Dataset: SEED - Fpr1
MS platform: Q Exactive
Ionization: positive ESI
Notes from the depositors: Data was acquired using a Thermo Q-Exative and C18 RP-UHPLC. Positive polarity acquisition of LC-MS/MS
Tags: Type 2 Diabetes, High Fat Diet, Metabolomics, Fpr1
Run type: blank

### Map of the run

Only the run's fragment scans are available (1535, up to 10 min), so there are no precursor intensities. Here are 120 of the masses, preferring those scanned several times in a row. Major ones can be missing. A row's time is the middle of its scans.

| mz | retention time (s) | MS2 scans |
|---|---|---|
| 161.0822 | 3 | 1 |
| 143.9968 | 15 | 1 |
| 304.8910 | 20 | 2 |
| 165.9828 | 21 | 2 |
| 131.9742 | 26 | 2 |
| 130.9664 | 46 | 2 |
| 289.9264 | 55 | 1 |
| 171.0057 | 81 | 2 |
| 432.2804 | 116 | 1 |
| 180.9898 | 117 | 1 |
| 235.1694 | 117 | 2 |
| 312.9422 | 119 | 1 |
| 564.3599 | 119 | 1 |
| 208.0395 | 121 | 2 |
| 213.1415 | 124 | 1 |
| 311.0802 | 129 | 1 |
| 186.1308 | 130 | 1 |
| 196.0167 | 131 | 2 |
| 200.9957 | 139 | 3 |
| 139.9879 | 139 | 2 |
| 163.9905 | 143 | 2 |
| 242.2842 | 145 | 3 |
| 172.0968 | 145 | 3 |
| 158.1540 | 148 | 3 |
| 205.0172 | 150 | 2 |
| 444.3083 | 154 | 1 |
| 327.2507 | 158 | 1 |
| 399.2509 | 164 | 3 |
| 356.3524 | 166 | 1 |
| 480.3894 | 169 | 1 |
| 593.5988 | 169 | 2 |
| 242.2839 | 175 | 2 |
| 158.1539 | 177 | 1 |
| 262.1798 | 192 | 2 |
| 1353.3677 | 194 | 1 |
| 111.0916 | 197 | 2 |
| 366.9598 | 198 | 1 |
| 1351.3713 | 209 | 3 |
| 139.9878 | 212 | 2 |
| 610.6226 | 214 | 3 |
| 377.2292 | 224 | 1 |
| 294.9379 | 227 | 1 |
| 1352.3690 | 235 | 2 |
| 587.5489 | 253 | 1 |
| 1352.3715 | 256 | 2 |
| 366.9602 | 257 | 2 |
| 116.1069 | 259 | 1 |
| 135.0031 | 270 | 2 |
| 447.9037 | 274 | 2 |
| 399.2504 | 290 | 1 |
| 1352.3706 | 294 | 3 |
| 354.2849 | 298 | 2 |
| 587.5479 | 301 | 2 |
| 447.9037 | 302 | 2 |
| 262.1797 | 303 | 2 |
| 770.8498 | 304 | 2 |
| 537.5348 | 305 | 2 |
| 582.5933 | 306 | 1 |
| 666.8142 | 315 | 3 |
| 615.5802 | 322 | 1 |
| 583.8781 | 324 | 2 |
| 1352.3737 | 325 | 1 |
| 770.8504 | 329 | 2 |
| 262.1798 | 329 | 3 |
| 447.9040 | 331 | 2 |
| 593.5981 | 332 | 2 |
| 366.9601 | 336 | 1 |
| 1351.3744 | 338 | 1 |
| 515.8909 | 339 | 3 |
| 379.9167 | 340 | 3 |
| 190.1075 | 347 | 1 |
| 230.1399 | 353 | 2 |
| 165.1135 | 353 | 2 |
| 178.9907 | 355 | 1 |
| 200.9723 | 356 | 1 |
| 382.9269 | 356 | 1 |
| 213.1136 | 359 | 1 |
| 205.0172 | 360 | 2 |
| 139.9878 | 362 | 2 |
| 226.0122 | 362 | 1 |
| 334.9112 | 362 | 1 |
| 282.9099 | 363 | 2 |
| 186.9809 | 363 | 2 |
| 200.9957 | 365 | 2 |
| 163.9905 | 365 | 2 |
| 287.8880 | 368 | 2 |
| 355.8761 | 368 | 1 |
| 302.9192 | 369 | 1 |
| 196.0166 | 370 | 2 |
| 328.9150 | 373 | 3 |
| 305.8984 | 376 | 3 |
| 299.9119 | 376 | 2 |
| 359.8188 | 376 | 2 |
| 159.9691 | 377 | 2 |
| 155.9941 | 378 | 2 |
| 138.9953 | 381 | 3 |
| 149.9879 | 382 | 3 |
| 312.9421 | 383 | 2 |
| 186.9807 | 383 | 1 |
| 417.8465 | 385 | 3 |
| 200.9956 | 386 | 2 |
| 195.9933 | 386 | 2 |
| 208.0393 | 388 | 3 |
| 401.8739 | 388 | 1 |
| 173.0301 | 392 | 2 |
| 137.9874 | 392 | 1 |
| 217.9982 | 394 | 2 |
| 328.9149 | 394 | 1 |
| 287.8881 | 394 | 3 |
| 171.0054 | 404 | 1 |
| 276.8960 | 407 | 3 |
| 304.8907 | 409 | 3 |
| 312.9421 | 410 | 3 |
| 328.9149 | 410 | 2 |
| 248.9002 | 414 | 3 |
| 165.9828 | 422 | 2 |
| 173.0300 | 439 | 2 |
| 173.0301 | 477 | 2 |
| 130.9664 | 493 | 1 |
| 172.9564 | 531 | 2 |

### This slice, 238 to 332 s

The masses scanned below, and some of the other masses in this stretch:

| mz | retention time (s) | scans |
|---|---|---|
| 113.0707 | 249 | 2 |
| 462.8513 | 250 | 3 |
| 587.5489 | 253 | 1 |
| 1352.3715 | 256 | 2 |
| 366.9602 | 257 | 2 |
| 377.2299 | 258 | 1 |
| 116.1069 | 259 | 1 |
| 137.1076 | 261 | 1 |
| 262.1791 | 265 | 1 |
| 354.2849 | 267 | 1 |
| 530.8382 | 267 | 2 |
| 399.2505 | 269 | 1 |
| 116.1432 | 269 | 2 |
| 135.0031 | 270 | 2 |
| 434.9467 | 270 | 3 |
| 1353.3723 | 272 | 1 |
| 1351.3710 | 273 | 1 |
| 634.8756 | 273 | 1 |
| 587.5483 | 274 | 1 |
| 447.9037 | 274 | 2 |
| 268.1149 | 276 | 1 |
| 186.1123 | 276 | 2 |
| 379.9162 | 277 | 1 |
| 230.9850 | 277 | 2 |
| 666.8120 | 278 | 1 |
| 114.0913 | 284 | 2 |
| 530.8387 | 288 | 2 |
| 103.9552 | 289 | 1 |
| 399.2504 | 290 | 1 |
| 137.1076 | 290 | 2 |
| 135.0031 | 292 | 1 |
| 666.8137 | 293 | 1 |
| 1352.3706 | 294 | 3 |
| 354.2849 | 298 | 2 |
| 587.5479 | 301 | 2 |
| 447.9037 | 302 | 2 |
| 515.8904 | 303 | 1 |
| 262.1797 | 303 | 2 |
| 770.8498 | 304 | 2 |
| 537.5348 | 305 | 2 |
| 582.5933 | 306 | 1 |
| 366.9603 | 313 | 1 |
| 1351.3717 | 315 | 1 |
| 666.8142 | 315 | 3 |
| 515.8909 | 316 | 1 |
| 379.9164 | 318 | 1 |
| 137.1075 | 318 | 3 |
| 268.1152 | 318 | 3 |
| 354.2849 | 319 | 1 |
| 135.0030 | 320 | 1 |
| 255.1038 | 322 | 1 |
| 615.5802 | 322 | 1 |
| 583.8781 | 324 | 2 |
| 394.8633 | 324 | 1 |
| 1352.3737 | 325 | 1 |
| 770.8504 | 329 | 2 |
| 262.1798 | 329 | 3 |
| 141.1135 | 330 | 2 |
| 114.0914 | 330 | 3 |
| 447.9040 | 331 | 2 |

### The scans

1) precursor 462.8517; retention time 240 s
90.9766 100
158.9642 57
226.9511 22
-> Probably not a sample metabolite as such: salt cluster ion, C4H8O10Cl2Na6K+.

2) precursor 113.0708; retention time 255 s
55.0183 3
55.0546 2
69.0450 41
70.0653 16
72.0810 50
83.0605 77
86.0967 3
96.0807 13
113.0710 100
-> Ion formula C5H9N2O+; adduct and structure open.
Fragment ions:
69.0450 = C3H5N2+ (C2H4O lost)
70.0653 = C4H8N+ (HNCO lost)
83.0605 = C4H7N2+ (CH2O lost)
113.0710 = C5H9N2O+ precursor

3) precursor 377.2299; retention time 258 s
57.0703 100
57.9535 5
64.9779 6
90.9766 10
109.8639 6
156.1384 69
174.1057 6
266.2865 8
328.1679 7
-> Ion formula probably C20H34NaO5+. This ion alone may not settle the call.
Fragment ions:
57.0703 = C4H9+

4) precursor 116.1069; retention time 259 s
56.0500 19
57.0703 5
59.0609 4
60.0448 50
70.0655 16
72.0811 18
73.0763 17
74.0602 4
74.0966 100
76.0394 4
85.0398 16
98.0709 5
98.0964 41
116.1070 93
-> Ion formula C6H14NO+; adduct and structure open.
Fragment ions:
56.0500 = C3H6N+ (C3H8O lost)
57.0703 = C4H9+ (C2H5NO lost)
60.0448 = C2H6NO+ (C4H8 lost)
70.0655 = C4H8N+ (C2H6O lost)
72.0811 = C4H10N+ (C2H4O lost)
74.0602 = C3H8NO+ (C3H6 lost)
74.0966 = C4H12N+ (C2H2O lost)
98.0964 = C6H12N+ (H2O lost)
116.1070 = C6H14NO+ precursor

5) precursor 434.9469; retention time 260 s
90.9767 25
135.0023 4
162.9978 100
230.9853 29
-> Likely inorganic or metal-containing ion.

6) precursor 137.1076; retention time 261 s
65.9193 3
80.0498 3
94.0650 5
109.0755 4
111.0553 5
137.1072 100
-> Ion formula probably C8H13N2+.
Fragment ions:
80.0498 = C5H6N+ (C3H7N lost)
94.0650 = C6H8N+ (C2H5N lost)
109.0755 = C6H9N2+ (C2H4 lost)
137.1072 = C8H13N2+ precursor

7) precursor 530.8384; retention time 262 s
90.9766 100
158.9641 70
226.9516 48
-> Probably not a sample metabolite as such: salt cluster ion, C5H9O12Cl2Na7K+.

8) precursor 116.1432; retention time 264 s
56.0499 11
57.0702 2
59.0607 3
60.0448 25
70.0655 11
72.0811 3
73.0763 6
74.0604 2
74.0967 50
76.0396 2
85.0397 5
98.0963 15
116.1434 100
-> Likely formula C7H17N ([M+H]+, ion C7H18N+).

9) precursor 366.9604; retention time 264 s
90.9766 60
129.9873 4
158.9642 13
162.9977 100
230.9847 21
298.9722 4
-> Likely inorganic or metal-containing ion.

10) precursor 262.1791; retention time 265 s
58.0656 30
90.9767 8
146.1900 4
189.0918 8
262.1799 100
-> Ion formula probably C16H24NO2+. This scan alone may not settle the call.
Fragment ions:
58.0656 = C3H8N+
189.0918 = C12H13O2+ (C4H11N lost)
262.1799 = C16H24NO2+ precursor

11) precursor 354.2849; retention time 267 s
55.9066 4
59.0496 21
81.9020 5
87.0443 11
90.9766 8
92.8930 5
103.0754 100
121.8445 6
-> Likely formula C17H36O6 ([M+NH4]+, ion C17H40NO6+). Likely class: Organooxygen compounds.
Fragment ions:
59.0496 = C3H7O+
87.0443 = C4H7O2+
103.0754 = C5H11O2+
Chance of each structure for C17H36O6 [M+NH4]+:
CCCCOCCOCCOCOCCOCCOCCCC 24%
something else 76%

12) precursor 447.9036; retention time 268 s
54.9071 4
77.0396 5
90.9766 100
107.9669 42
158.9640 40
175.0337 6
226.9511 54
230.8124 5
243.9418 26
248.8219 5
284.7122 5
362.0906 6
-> Likely inorganic or metal-containing ion.

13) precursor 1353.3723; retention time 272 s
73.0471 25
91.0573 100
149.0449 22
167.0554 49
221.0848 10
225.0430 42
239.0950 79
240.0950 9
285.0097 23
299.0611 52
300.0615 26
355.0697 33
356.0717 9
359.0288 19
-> Likely siloxane background ion.

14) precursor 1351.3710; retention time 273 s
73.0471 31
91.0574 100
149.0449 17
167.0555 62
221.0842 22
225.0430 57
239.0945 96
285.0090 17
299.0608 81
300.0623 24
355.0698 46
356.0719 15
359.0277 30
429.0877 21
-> Likely siloxane background ion.

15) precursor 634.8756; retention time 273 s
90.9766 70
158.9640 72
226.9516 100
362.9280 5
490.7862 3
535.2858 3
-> Likely salt cluster ion.

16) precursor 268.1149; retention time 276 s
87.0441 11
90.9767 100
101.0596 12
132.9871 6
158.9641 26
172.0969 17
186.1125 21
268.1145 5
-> Not annotated.

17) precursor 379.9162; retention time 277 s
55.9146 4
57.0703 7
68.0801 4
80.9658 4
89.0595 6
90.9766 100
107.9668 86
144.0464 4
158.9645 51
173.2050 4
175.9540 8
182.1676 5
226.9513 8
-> Probably not a sample metabolite as such: salt cluster ion, C4H4NO11Na6+.

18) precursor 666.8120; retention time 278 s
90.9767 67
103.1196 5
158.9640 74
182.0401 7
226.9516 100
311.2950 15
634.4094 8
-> Likely inorganic or metal-containing ion.

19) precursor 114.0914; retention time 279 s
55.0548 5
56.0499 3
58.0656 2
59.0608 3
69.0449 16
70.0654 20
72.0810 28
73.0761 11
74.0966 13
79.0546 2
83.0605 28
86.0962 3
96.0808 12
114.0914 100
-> Likely formula C6H11NO ([M+H]+, ion C6H12NO+).
Fragment ions:
55.0548 = C4H7+ (C2H5NO lost)
56.0499 = C3H6N+ (C3H6O lost)
58.0656 = C3H8N+ (C3H4O lost)
70.0654 = C4H8N+ (C2H4O lost)
72.0810 = C4H10N+ (C2H2O lost)
79.0546 = C6H7+ (H2O + NH3 lost)
86.0962 = C5H12N+ (CO lost)
96.0808 = C6H10N+ (H2O lost)
114.0914 = C6H12NO+ precursor
Chance of each structure for C6H11NO [M+H]+:
Caprolactam, OC1=NCCCCC1 24%
3-iminohexan-2-one, CCCC(=N)C(C)=O 6%
something else 70%

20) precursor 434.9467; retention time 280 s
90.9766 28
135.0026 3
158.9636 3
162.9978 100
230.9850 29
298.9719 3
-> Likely inorganic or metal-containing ion.

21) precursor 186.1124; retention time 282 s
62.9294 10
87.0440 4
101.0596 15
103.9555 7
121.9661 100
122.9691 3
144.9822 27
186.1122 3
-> Ion formula probably C9H16NO3+. The call may need more than this one scan. Much of the strong signal is not assigned to this ion.

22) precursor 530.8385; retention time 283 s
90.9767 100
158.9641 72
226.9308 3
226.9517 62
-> Probably not a sample metabolite as such: salt cluster ion, C5H9O12Cl2Na7K+.

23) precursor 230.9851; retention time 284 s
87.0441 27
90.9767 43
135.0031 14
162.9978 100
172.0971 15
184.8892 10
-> Candidate ion formulas, none certain: C6H9NaO4PS+, score 0.13.

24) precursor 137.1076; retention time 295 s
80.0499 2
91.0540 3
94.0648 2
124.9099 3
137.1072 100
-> Ion formula C8H13N2+; adduct and structure open.
Fragment ions:
80.0499 = C5H6N+ (C3H7N lost)
91.0540 = C7H7+ (CH6N2 lost)
94.0648 = C6H8N+ (C2H5N lost)
137.1072 = C8H13N2+ precursor

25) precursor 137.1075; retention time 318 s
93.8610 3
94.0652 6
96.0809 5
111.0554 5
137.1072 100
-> Ion formula C8H13N2+; adduct and structure open.
Fragment ions:
94.0652 = C6H8N+ (C2H5N lost)
96.0809 = C6H10N+ (C2H3N lost)
137.1072 = C8H13N2+ precursor

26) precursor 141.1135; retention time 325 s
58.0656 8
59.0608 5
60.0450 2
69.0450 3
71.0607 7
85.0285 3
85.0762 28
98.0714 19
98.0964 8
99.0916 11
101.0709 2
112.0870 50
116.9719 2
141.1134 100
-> Likely formula C6H12N4 ([M+H]+, ion C6H13N4+). Likely class: Diazinanes.
Fragment ions:
58.0656 = C3H8N+ (C3H5N3 lost)
59.0608 = C2H7N2+ (C4H6N2 lost)
69.0450 = C3H5N2+ (C3H8N2 lost)
71.0607 = C3H7N2+ (C3H6N2 lost)
85.0762 = C4H9N2+ (C2H4N2 lost)
98.0714 = C4H8N3+ (C2H5N lost)
99.0916 = C5H11N2+ (CH2N2 lost)
112.0870 = C5H10N3+ (CH3N lost)
141.1134 = C6H13N4+ precursor

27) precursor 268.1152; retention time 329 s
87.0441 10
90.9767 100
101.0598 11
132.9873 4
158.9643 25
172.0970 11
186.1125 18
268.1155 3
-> No confident match or formula.

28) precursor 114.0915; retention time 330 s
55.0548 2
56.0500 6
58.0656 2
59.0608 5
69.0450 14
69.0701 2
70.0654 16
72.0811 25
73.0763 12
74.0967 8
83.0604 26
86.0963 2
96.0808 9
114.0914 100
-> Likely formula C6H11NO ([M+H]+, ion C6H12NO+).
Fragment ions:
55.0548 = C4H7+ (C2H5NO lost)
56.0500 = C3H6N+ (C3H6O lost)
58.0656 = C3H8N+ (C3H4O lost)
69.0701 = C5H9+ (CH3NO lost)
70.0654 = C4H8N+ (C2H4O lost)
72.0811 = C4H10N+ (C2H2O lost)
86.0963 = C5H12N+ (CO lost)
96.0808 = C6H10N+ (H2O lost)
114.0914 = C6H12NO+ precursor
Chance of each structure for C6H11NO [M+H]+:
Caprolactam, OC1=NCCCCC1 24%
3-iminohexan-2-one, CCCC(=N)C(C)=O 6%
something else 70%

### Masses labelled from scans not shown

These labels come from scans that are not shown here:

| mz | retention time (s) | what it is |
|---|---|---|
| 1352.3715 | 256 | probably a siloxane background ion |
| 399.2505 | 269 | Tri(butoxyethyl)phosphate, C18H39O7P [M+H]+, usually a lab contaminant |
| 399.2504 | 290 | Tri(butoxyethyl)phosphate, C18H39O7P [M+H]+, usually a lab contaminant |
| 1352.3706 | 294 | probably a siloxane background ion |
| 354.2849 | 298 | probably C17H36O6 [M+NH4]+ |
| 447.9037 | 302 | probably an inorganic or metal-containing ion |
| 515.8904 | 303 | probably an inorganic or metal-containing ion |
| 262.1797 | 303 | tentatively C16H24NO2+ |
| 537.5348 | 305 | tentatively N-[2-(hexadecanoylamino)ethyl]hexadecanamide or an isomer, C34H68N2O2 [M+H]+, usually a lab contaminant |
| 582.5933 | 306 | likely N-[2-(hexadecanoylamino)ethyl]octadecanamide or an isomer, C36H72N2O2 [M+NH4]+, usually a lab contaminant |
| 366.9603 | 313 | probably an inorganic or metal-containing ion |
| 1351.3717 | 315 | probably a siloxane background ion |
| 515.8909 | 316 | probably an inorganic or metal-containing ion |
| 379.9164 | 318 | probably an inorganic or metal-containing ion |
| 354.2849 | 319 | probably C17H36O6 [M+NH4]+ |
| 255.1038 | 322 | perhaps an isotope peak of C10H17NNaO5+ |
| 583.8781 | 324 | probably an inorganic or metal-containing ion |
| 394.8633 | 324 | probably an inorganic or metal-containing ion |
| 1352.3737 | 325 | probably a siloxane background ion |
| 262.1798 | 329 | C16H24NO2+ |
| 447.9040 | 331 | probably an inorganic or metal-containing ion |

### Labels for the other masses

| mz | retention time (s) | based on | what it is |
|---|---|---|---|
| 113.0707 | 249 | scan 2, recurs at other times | C5H9N2O+ (perhaps background, or a peak's tail) |
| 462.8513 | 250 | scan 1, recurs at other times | probably a salt cluster ion (perhaps background, or a peak's tail) |
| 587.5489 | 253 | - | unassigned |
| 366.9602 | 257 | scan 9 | probably an inorganic or metal-containing ion |
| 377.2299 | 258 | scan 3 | tentatively C20H34NaO5+ |
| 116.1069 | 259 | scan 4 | C6H14NO+ |
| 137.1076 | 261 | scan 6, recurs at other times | tentatively C8H13N2+ (perhaps background, or a peak's tail) |
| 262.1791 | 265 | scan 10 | tentatively C16H24NO2+ |
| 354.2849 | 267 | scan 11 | probably C17H36O6 [M+NH4]+ |
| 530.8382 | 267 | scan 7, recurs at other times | probably a salt cluster ion (perhaps background, or a peak's tail) |
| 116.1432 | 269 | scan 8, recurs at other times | probably C7H17N [M+H]+ (perhaps background, or a peak's tail) |
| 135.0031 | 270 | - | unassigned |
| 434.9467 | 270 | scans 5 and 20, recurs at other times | probably an inorganic or metal-containing ion (perhaps background, or a peak's tail) |
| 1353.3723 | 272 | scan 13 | probably a siloxane background ion |
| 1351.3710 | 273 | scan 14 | probably a siloxane background ion |
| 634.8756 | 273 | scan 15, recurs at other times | probably a salt cluster ion (perhaps background, or a peak's tail) |
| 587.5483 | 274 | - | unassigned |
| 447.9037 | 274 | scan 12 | probably an inorganic or metal-containing ion |
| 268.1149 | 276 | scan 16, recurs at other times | unassigned (perhaps background, or a peak's tail) |
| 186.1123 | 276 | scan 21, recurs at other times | tentatively C9H16NO3+ (the spectrum may be mixed) (perhaps background, or a peak's tail) |
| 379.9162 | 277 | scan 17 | probably a salt cluster ion |
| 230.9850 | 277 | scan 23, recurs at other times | unassigned (perhaps background, or a peak's tail) |
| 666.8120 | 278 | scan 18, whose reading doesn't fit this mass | unassigned |
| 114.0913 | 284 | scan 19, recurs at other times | probably C6H11NO [M+H]+ (perhaps background, or a peak's tail) |
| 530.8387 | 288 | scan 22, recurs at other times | probably a salt cluster ion (perhaps background, or a peak's tail) |
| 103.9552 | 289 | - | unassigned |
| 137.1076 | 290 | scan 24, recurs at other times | C8H13N2+ (perhaps background, or a peak's tail) |
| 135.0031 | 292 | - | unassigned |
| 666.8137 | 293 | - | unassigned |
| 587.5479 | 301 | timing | probably [M+Na]+ of the molecule that gives 582.5933 (likely N-[2-(hexadecanoylamino)ethyl]octadecanamide or an isomer), usually a lab contaminant |
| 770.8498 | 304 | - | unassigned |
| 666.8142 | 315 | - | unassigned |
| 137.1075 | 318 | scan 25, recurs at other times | C8H13N2+ (perhaps background, or a peak's tail) |
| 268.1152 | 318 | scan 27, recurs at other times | unassigned (perhaps background, or a peak's tail) |
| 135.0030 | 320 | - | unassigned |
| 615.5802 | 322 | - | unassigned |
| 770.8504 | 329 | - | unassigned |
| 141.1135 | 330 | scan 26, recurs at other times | probably C6H12N4 [M+H]+ (perhaps background, or a peak's tail) |
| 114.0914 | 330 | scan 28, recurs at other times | probably C6H11NO [M+H]+ (perhaps background, or a peak's tail) |

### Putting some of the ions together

- At 306 s, 2 masses probably come from one molecule, likely N-[2-(hexadecanoylamino)ethyl]octadecanamide or an isomer (C36H72N2O2), usually a lab contaminant: 582.5933 [M+NH4]+ and 587.5479 [M+Na]+.